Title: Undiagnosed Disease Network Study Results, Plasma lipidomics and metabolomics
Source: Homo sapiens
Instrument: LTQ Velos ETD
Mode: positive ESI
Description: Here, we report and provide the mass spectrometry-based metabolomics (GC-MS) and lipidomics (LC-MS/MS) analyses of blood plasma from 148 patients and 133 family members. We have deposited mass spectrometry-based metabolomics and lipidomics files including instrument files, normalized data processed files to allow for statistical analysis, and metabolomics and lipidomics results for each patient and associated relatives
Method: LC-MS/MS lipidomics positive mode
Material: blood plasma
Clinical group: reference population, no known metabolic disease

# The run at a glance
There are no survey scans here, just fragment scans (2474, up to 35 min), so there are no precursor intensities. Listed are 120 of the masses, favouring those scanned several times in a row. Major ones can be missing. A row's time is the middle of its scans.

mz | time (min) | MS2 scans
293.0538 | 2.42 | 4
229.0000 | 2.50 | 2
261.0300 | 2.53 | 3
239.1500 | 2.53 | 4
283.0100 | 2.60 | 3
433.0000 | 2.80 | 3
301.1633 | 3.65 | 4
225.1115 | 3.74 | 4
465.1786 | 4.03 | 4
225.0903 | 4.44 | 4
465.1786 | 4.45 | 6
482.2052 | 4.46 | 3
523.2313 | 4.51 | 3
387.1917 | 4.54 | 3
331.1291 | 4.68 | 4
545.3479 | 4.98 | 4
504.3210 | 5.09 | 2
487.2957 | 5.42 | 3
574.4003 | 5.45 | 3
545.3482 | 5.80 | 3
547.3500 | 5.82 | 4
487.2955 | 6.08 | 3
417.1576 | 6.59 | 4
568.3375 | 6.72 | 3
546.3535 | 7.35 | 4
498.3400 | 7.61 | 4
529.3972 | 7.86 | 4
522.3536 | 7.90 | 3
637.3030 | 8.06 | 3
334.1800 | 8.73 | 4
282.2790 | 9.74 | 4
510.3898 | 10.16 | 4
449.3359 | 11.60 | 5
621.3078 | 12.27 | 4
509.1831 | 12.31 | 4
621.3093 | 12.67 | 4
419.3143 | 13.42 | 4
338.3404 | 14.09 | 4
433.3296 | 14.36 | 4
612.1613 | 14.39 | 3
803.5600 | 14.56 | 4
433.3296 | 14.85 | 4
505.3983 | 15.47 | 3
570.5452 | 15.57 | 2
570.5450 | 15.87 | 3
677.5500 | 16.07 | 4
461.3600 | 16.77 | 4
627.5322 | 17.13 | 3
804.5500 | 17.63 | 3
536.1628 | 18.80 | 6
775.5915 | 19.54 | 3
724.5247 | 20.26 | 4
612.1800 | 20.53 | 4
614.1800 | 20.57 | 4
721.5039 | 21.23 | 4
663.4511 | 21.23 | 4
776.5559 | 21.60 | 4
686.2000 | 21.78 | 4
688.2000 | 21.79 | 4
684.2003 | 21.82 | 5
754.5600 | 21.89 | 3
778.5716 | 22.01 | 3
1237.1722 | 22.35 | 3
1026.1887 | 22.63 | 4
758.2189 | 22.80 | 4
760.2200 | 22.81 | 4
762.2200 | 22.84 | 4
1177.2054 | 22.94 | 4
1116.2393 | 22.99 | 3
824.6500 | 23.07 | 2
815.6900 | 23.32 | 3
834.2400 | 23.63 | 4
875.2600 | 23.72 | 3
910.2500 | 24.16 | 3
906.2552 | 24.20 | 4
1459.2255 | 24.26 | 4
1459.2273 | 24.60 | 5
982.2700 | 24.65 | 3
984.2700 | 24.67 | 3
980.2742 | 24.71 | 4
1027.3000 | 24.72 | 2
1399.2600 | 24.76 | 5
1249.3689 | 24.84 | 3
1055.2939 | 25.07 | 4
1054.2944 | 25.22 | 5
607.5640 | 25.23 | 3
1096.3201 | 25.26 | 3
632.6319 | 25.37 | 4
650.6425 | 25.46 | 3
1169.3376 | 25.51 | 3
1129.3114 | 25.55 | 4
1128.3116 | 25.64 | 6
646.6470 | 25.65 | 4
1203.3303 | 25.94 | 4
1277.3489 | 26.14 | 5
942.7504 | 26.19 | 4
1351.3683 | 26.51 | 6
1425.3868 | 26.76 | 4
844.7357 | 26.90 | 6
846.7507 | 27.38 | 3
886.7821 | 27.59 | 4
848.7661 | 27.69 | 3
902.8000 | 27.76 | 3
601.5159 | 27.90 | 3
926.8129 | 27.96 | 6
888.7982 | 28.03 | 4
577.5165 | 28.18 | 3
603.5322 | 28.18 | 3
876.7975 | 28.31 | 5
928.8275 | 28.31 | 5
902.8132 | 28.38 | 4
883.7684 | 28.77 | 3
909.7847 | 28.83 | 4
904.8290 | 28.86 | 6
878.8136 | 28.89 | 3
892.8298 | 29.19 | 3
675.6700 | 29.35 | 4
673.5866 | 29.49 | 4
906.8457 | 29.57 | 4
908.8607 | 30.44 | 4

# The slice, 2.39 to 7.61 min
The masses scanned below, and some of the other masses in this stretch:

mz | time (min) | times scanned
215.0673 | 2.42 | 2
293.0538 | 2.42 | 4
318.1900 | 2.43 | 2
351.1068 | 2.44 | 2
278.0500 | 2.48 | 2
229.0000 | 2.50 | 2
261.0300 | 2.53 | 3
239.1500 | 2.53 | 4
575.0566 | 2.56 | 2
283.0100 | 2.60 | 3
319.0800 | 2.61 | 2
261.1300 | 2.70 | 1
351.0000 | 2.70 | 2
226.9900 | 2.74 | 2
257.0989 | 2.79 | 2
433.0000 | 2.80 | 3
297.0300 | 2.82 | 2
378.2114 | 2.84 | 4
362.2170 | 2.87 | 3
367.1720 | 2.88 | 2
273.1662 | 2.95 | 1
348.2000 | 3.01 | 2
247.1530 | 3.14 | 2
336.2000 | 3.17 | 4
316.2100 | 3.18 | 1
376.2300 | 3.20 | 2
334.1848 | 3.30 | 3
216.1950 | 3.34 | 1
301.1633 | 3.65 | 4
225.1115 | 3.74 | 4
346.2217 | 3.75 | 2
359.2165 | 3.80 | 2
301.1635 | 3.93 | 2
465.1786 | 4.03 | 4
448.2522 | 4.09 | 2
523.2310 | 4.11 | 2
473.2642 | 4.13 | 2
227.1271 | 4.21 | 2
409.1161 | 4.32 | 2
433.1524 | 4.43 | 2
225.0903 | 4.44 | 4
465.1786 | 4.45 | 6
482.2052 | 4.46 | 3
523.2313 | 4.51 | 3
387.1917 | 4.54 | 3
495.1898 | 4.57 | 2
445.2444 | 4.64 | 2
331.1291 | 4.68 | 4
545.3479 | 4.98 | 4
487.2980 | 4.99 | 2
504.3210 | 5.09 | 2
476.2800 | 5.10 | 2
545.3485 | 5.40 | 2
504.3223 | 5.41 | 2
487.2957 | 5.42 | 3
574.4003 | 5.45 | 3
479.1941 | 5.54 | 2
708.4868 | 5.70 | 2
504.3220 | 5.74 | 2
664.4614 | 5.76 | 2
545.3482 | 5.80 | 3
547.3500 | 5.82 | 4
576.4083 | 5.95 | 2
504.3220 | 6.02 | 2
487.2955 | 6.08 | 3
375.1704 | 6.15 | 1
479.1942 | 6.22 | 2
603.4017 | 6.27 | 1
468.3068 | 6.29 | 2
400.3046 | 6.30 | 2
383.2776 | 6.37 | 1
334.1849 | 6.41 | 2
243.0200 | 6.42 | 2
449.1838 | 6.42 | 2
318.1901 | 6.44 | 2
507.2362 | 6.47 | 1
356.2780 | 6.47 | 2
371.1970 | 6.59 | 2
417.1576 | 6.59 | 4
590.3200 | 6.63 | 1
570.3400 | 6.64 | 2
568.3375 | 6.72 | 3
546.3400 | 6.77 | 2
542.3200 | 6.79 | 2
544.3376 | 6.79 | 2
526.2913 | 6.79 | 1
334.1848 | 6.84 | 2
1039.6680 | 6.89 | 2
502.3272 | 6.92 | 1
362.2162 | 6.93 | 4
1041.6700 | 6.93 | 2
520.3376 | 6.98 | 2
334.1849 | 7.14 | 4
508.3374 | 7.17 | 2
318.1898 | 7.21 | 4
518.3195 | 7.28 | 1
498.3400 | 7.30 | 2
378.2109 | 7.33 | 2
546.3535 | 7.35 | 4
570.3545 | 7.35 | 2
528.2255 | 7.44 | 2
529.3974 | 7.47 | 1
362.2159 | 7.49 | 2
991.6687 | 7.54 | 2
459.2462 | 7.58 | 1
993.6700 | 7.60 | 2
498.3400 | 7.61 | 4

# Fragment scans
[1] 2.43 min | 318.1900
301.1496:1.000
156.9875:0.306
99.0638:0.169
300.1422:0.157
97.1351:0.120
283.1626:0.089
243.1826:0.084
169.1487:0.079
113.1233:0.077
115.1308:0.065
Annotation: Ion formula C15H28NO6+; adduct and structure open. A better scan would help confirm this.

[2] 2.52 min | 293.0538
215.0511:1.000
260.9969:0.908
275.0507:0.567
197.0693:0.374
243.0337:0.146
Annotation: Reads as inorganic or metal-containing ion. A better scan would help confirm this. Estimated probability 0.78.

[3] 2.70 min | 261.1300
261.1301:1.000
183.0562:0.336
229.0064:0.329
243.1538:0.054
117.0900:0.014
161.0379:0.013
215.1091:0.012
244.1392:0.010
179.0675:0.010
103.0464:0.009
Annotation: Ion formula C10H22NaO6+; adduct and structure open. This ion alone may not settle the call.

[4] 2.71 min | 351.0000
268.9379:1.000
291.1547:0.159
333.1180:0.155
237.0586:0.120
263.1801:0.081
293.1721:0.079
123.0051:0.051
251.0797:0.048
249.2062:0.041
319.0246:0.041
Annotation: Probably not a sample metabolite as such: salt cluster ion, C8H12O8Na5+. A better scan would help confirm this. Estimated probability 0.95.

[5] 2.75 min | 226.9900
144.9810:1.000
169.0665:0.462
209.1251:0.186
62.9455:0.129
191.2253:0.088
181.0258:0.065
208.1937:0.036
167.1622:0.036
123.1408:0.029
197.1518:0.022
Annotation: Reads as inorganic or metal-containing ion. A better scan would help confirm this. Estimated probability 0.78.

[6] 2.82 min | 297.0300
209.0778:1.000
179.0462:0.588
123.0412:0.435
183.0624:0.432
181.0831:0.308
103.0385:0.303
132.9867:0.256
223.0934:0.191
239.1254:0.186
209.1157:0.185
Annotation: No confident match or formula.

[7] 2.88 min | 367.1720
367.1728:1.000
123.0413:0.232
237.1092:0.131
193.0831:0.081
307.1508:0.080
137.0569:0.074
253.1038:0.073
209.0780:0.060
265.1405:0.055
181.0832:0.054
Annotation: Likely formula C17H28O7 ([M+Na]+, ion C17H28NaO7+). Estimated probability 0.84.
Peak formulas, by exact mass: 123.0413 C5H8NaO2+; 137.0569 C6H10NaO2+; 181.0832 C8H14NaO3+ (loss of C9H14O4); 193.0831 C9H14NaO3+ (loss of C8H14O4); 209.0780 C9H14NaO4+ (loss of C8H14O3); 237.1092 C11H18NaO4+ (loss of C6H10O3); 253.1038 C11H18NaO5+ (loss of C6H10O2); 265.1405 C13H22NaO4+ (loss of C4H6O3); 307.1508 C15H24NaO5+ (loss of C2H4O2); 367.1728 C17H28NaO7+ precursor

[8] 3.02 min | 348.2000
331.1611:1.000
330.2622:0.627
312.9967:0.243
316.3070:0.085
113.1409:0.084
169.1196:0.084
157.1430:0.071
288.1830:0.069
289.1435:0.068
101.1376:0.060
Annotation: Ion formula probably C16H30NO7+. A better scan would help confirm this.

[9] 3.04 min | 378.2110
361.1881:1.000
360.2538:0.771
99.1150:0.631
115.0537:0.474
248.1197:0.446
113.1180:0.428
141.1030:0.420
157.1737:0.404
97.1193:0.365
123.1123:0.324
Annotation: Ion formula probably C17H32NO8+. A better scan would help confirm this. Much of the strong signal is not assigned to this ion.

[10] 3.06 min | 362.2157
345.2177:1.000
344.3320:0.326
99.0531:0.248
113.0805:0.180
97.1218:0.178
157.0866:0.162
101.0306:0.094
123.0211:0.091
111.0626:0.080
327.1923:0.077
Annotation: Ion formula C17H32NO7+; adduct and structure open. A better scan would help confirm this.

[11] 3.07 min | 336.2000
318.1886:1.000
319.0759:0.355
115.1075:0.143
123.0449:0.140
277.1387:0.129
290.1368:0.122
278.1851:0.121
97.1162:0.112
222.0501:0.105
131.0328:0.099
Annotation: Ion formula probably C15H30NO7+. This ion alone may not settle the call.

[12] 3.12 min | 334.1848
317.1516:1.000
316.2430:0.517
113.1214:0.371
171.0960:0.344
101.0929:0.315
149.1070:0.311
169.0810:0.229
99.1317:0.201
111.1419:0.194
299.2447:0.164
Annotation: Ion formula C15H28NO7+; adduct and structure open. A better scan would help confirm this. Much of the strong signal is not assigned to this ion.

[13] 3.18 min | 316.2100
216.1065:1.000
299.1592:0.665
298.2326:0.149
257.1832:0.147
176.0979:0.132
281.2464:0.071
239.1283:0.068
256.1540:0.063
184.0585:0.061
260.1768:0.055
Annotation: Ion formula probably C16H30NO5+. A better scan would help confirm this.

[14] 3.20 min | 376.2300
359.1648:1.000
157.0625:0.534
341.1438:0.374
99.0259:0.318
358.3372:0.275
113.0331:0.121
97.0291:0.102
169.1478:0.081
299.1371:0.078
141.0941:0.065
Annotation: Ion formula C18H34NO7+; adduct and structure open. A better scan would help confirm this. Much of the strong signal is not assigned to this ion.

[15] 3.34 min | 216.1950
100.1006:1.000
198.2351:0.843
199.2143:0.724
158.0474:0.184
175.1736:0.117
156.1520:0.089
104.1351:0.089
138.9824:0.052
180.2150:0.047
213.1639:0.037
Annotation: Ion formula probably C12H26NO2+.

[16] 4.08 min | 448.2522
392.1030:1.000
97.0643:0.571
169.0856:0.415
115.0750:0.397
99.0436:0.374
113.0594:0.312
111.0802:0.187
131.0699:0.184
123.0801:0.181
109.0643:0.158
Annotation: Ion formula probably C21H38NO9+. This ion alone may not settle the call. Estimated probability 0.50.
Peak formulas, by exact mass: 97.0643 C6H9O+; 99.0436 C5H7O2+; 109.0643 C7H9O+; 111.0802 C7H11O+; 113.0594 C6H9O2+; 115.0750 C6H11O2+; 123.0801 C8H11O+; 131.0699 C6H11O3+; 169.0856 C9H13O3+

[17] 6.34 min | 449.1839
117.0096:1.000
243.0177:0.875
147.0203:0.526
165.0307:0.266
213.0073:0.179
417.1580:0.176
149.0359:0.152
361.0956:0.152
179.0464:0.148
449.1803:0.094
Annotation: Ion formula probably C20H35O7P2+. Estimated probability 0.58.
Peak formulas, by exact mass: 147.0203 C5H8O3P+; 149.0359 C5H10O3P+; 165.0307 C5H10O4P+; 179.0464 C6H12O4P+; 213.0073 C5H11O5P2+; 243.0177 C6H13O6P2+; 361.0956 C15H23O6P2+ (loss of C5H12O); 417.1580 C19H31O6P2+ (loss of CH4O); 449.1803 C20H35O7P2+ precursor

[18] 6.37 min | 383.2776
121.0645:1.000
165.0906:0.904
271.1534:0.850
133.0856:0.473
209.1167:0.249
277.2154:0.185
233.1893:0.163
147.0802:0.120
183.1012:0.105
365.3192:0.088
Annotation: [M+H]+ of C22H38O5, probably Triton X-45(n=4), CC(C)(C)CC(C)(C)c1ccc(OCCOCCOCCOCCO)cc1. Estimated probability 0.74. Class: Benzene and substituted derivatives.
Chance of each structure for C22H38O5 [M+H]+: Triton X-45(n=4), CC(C)(C)CC(C)(C)c1ccc(OCCOCCOCCOCCO)cc1, p=74%; something else, p=26%
Peak formulas, by exact mass: 121.0645 C8H9O+; 147.0802 C10H11O+; 165.0906 C10H13O2+; 183.1012 C10H15O3+; 209.1167 C12H17O3+ (loss of C10H22O2); 233.1893 C16H25O+ (loss of C6H14O4); 271.1534 C14H23O5+ (loss of C8H16); 277.2154 C18H29O2+ (loss of C4H10O3)

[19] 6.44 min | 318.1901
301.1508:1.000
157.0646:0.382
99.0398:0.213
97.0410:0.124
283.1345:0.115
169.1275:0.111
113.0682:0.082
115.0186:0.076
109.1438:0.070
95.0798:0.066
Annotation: Ion formula C15H28NO6+; adduct and structure open. A better scan would help confirm this.

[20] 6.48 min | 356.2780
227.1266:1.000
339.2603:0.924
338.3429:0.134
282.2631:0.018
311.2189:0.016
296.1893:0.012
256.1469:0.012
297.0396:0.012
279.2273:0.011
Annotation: Ion formula probably C20H38NO4+.

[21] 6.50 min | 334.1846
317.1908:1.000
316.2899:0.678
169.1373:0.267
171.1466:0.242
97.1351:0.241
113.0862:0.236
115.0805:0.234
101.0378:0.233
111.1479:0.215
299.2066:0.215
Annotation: Ion formula C15H28NO7+; adduct and structure open. A better scan would help confirm this.

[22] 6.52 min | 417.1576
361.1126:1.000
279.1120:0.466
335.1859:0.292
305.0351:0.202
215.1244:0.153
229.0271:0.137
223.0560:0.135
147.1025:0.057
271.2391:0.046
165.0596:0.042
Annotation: Ion formula probably C19H31O6P2+. A better scan would help confirm this.

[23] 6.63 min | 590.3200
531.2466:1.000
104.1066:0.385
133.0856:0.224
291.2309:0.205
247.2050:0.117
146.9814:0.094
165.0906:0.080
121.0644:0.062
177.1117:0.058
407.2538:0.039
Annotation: A weak lead: LPC 22:6, C30H50NO7P, [M+Na]+. Estimated probability 0.64.
Peak formulas, by exact mass: 104.1066 C5H14NO+; 121.0644 C8H9O+; 146.9814 C2H5NaO4P+; 165.0906 C10H13O2+; 247.2050 C17H27O+; 291.2309 C19H31O2+; 531.2466 C27H41NaO7P+ (loss of C3H9N)

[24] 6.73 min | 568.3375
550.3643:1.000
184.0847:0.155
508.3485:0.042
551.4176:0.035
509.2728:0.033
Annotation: Ion formula probably C30H51NO7P+. Much of the strong signal is not assigned to this ion.

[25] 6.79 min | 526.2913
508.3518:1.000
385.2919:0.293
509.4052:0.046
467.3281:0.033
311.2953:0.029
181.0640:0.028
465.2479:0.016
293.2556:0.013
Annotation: Ion formula probably C30H36N7O2+. A better scan would help confirm this.

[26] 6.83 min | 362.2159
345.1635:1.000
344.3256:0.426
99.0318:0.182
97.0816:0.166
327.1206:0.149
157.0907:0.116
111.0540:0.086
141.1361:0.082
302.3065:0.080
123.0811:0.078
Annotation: Ion formula C17H32NO7+; adduct and structure open. A better scan would help confirm this.

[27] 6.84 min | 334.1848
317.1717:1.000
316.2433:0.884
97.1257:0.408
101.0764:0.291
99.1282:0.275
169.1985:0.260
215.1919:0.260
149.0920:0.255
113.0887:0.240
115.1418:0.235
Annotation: Ion formula C15H28NO7+; adduct and structure open. A better scan would help confirm this.

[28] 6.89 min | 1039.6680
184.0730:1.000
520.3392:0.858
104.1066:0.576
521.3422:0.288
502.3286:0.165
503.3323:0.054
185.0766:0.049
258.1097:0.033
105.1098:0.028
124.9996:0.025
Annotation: Ion formula probably C52H101N2O14P2+. Estimated probability 0.84. Class: Glycerophospholipids.
Peak formulas, by exact mass: 104.1066 C5H14NO+; 184.0730 C5H15NO4P+

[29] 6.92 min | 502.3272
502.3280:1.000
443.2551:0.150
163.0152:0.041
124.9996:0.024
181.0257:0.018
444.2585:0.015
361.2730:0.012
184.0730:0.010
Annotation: Ion formula probably C26H49NO6P+. Estimated probability 0.88.
Peak formulas, by exact mass: 124.9996 C2H6O4P+; 163.0152 C5H8O4P+; 181.0257 C5H10O5P+; 184.0730 C5H15NO4P+; 361.2730 C23H37O3+; 443.2551 C23H40O6P+ (loss of C3H9N); 502.3280 C26H49NO6P+ precursor

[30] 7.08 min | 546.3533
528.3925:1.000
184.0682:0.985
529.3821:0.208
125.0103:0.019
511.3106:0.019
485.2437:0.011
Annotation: Ion formula C28H53NO7P+; adduct and structure open. A better scan would help confirm this. Much of the strong signal is not assigned to this ion.

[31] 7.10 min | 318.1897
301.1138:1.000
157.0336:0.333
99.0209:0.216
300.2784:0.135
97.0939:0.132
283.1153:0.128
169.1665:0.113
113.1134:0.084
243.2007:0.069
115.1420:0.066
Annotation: Ion formula C15H28NO6+; adduct and structure open. A better scan would help confirm this. Much of the strong signal is not assigned to this ion.

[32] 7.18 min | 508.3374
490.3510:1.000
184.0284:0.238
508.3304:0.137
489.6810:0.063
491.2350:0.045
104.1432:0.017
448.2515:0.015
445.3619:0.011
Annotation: Ion formula probably C25H51NO7P+. A better scan would help confirm this. Much of the strong signal is not assigned to this ion.

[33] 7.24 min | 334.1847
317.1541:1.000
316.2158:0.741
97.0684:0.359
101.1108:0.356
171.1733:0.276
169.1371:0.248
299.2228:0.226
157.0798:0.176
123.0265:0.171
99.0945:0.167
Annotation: Ion formula C15H28NO7+; adduct and structure open. A better scan would help confirm this.

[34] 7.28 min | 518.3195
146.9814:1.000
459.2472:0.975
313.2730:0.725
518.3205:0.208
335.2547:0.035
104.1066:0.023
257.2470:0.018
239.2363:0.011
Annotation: A weak lead: LPC 16:0, C24H50NO7P, [M+Na]+. Estimated probability 0.64.
Peak formulas, by exact mass: 146.9814 C2H5NaO4P+; 313.2730 C19H37O3+; 459.2472 C21H41NaO7P+ (loss of C3H9N); 518.3205 C24H50NNaO7P+ precursor

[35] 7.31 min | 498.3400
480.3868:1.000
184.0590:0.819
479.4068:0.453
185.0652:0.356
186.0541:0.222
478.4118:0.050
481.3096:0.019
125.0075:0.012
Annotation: Ion formula probably C27H48NO7+. A better scan would help confirm this.

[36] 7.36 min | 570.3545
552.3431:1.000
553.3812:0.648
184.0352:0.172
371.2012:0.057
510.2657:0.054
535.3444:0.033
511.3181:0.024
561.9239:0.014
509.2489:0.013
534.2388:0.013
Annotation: Probably LPC 22:5, C30H52NO7P, as [M+H]+. A better scan would help confirm this. Estimated probability 0.85.
Peak formulas, by exact mass: 552.3431 C30H51NO6P+ (loss of H2O)

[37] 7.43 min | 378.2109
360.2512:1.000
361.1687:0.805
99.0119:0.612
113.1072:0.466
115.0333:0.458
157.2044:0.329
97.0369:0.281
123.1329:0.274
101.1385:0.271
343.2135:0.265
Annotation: Low-mass fragments fit 113.1072 C6H13N2+.

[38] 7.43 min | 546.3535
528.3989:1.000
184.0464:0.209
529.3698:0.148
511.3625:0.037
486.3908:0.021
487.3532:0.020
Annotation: Ion formula C28H53NO7P+; adduct and structure open. A better scan would help confirm this. Much of the strong signal is not assigned to this ion.

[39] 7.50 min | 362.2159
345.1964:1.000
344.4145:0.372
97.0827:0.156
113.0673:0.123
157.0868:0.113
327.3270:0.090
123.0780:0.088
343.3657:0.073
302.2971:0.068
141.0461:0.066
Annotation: Ion formula C17H32NO7+; adduct and structure open. A better scan would help confirm this.

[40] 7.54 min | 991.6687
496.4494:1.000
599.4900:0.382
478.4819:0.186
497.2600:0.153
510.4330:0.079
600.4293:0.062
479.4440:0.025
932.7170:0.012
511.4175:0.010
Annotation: Ion formula C48H101N2O14P2+; adduct and structure open. A better scan would help confirm this. Estimated probability 0.96.
Peak formulas, by exact mass: 496.4494 C34H58NO+; 600.4293 C29H62NO11+

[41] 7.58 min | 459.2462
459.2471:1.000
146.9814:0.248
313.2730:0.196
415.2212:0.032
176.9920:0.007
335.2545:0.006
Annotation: [M+Na]+ of C21H41O7P; a weak lead is C=COP(=O)(O)OCC(O)COC(=O)CCCCCCCCCCCCCCC or something close to it. Estimated probability 0.51.
Chance of each structure for C21H41O7P [M+Na]+: C=COP(=O)(O)OCC(O)COC(=O)CCCCCCCCCCCCCCC, p=25%; CCCCCCCCCCCCCCCC(=O)OCC(O)COP1(=O)OCCO1 (in silico), p=10%; something else, p=65%
Peak formulas, by exact mass: 146.9814 C2H5NaO4P+; 313.2730 C19H37O3+ (loss of C2H4NaO4P); 415.2212 C19H37NaO6P+ (loss of C2H4O); 459.2471 C21H41NaO7P+ precursor

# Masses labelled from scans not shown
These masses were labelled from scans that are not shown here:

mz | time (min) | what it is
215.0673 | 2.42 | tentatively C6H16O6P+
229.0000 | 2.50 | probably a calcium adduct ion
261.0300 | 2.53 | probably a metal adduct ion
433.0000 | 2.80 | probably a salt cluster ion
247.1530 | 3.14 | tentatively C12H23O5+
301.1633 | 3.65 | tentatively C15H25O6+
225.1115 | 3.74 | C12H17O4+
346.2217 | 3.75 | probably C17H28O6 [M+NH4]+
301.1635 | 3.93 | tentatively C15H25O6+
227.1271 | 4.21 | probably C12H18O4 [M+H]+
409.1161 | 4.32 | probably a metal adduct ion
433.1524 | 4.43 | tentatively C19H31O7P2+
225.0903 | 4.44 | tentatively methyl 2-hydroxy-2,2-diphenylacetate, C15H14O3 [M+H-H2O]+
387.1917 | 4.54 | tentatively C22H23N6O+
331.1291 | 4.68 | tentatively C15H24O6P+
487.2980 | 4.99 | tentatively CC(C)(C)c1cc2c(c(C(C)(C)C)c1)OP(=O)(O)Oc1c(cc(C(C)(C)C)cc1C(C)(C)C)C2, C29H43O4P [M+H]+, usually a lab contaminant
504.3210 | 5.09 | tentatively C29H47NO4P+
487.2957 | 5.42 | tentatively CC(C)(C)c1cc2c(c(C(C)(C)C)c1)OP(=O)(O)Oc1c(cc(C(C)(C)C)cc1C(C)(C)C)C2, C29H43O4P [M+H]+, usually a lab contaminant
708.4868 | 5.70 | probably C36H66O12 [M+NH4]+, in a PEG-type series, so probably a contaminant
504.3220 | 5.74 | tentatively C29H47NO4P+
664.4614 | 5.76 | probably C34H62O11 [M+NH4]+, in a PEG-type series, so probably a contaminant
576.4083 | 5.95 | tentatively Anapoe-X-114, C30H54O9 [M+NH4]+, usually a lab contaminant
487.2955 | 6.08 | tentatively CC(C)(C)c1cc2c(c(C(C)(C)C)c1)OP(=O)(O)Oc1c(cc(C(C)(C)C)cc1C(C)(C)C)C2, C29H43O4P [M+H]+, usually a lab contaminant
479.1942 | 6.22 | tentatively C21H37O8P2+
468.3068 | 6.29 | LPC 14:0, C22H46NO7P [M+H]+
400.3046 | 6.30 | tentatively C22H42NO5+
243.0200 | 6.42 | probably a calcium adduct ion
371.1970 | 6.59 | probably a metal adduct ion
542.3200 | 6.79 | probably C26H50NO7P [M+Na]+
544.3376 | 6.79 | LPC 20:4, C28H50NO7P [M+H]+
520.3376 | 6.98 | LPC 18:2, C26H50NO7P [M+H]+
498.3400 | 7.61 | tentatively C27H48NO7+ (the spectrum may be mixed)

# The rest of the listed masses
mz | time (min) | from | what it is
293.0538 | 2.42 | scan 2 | probably an inorganic or metal-containing ion
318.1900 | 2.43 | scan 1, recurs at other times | probably C15H28NO6+ (perhaps background, or a peak's tail)
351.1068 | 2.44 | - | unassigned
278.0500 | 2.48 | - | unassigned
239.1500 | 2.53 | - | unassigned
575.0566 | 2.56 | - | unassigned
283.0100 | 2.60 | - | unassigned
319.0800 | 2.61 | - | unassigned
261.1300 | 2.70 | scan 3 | probably C10H22NaO6+
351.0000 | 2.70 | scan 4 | probably a salt cluster ion
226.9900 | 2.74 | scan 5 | probably an inorganic or metal-containing ion
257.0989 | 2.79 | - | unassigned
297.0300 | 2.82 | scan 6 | unassigned
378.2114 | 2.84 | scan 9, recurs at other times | tentatively C17H32NO8+ (the spectrum may be mixed) (perhaps background, or a peak's tail)
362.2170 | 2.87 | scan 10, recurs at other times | probably C17H32NO7+ (perhaps background, or a peak's tail)
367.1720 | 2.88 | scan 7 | probably C17H28O7 [M+Na]+
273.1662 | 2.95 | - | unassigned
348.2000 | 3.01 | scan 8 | tentatively C16H30NO7+
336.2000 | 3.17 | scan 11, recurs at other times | tentatively C15H30NO7+ (perhaps background, or a peak's tail)
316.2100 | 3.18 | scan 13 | tentatively C16H30NO5+
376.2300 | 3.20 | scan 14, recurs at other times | probably C18H34NO7+ (the spectrum may be mixed) (perhaps background, or a peak's tail)
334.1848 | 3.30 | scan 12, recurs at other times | probably C15H28NO7+ (the spectrum may be mixed) (perhaps background, or a peak's tail)
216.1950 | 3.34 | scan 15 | tentatively C12H26NO2+
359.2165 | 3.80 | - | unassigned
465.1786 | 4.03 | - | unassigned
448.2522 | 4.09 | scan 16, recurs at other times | tentatively C21H38NO9+ (perhaps background, or a peak's tail)
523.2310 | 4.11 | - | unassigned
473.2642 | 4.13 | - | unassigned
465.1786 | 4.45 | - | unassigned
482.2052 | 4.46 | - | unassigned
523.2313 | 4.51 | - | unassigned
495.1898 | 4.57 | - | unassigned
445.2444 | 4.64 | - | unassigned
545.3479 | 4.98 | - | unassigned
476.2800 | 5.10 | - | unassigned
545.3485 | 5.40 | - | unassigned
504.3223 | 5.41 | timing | probably [M+NH4]+ of the molecule that gives 487.2957 (C29H43O4P), usually a lab contaminant
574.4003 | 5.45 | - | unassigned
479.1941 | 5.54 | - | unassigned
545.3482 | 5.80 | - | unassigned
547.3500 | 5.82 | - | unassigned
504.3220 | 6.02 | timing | probably [M+NH4]+ of the molecule that gives 487.2955 (C29H43O4P), usually a lab contaminant
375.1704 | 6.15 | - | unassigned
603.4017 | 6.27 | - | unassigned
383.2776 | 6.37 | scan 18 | likely Triton X-45(n=4), C22H38O5 [M+H]+, usually a lab contaminant
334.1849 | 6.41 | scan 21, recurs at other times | probably C15H28NO7+ (perhaps background, or a peak's tail)
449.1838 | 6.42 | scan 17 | tentatively C20H35O7P2+
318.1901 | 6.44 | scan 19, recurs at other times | probably C15H28NO6+ (perhaps background, or a peak's tail)
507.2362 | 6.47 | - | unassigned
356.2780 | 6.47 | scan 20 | tentatively C20H38NO4+
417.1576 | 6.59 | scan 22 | tentatively C19H31O6P2+
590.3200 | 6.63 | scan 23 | tentatively LPC 22:6, C30H50NO7P [M+Na]+
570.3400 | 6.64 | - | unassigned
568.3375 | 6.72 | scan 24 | tentatively C30H51NO7P+ (the spectrum may be mixed)
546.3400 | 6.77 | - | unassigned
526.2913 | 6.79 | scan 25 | tentatively C30H36N7O2+
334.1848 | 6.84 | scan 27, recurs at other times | probably C15H28NO7+ (perhaps background, or a peak's tail)
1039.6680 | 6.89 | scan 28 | tentatively C52H101N2O14P2+
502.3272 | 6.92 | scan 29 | tentatively C26H49NO6P+
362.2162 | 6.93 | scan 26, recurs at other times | probably C17H32NO7+ (perhaps background, or a peak's tail)
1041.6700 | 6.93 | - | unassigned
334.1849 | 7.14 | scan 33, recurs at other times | probably C15H28NO7+ (perhaps background, or a peak's tail)
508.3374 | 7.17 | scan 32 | tentatively C25H51NO7P+ (the spectrum may be mixed)
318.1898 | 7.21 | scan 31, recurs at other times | probably C15H28NO6+ (the spectrum may be mixed) (perhaps background, or a peak's tail)
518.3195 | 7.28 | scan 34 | tentatively LPC 16:0, C24H50NO7P [M+Na]+
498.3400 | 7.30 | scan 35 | tentatively C27H48NO7+
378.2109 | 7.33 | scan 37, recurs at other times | unassigned (perhaps background, or a peak's tail)
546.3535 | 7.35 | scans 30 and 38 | probably C28H53NO7P+ (the spectrum may be mixed)
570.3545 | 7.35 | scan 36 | likely LPC 22:5, C30H52NO7P [M+H]+
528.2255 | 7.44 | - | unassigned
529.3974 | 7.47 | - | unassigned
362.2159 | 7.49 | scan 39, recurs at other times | probably C17H32NO7+ (perhaps background, or a peak's tail)
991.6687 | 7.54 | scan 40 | probably C48H101N2O14P2+
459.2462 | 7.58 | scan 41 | tentatively C=COP(=O)(O)OCC(O)COC(=O)CCCCCCCCCCCCCCC or an isomer, C21H41O7P [M+Na]+
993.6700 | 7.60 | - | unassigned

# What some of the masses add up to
- At 5.42 min, 2 masses probably come from one molecule, tentatively CC(C)(C)c1cc2c(c(C(C)(C)C)c1)OP(=O)(O)Oc1c(cc(C(C)(C)C)cc1C(C)(C)C)C2 (C29H43O4P), usually a lab contaminant: 487.2957 [M+H]+ and 504.3223 [M+NH4]+.
- At 6.08 min, 2 masses probably come from one molecule, tentatively CC(C)(C)c1cc2c(c(C(C)(C)C)c1)OP(=O)(O)Oc1c(cc(C(C)(C)C)cc1C(C)(C)C)C2 (C29H43O4P), usually a lab contaminant: 487.2955 [M+H]+ and 504.3220 [M+NH4]+.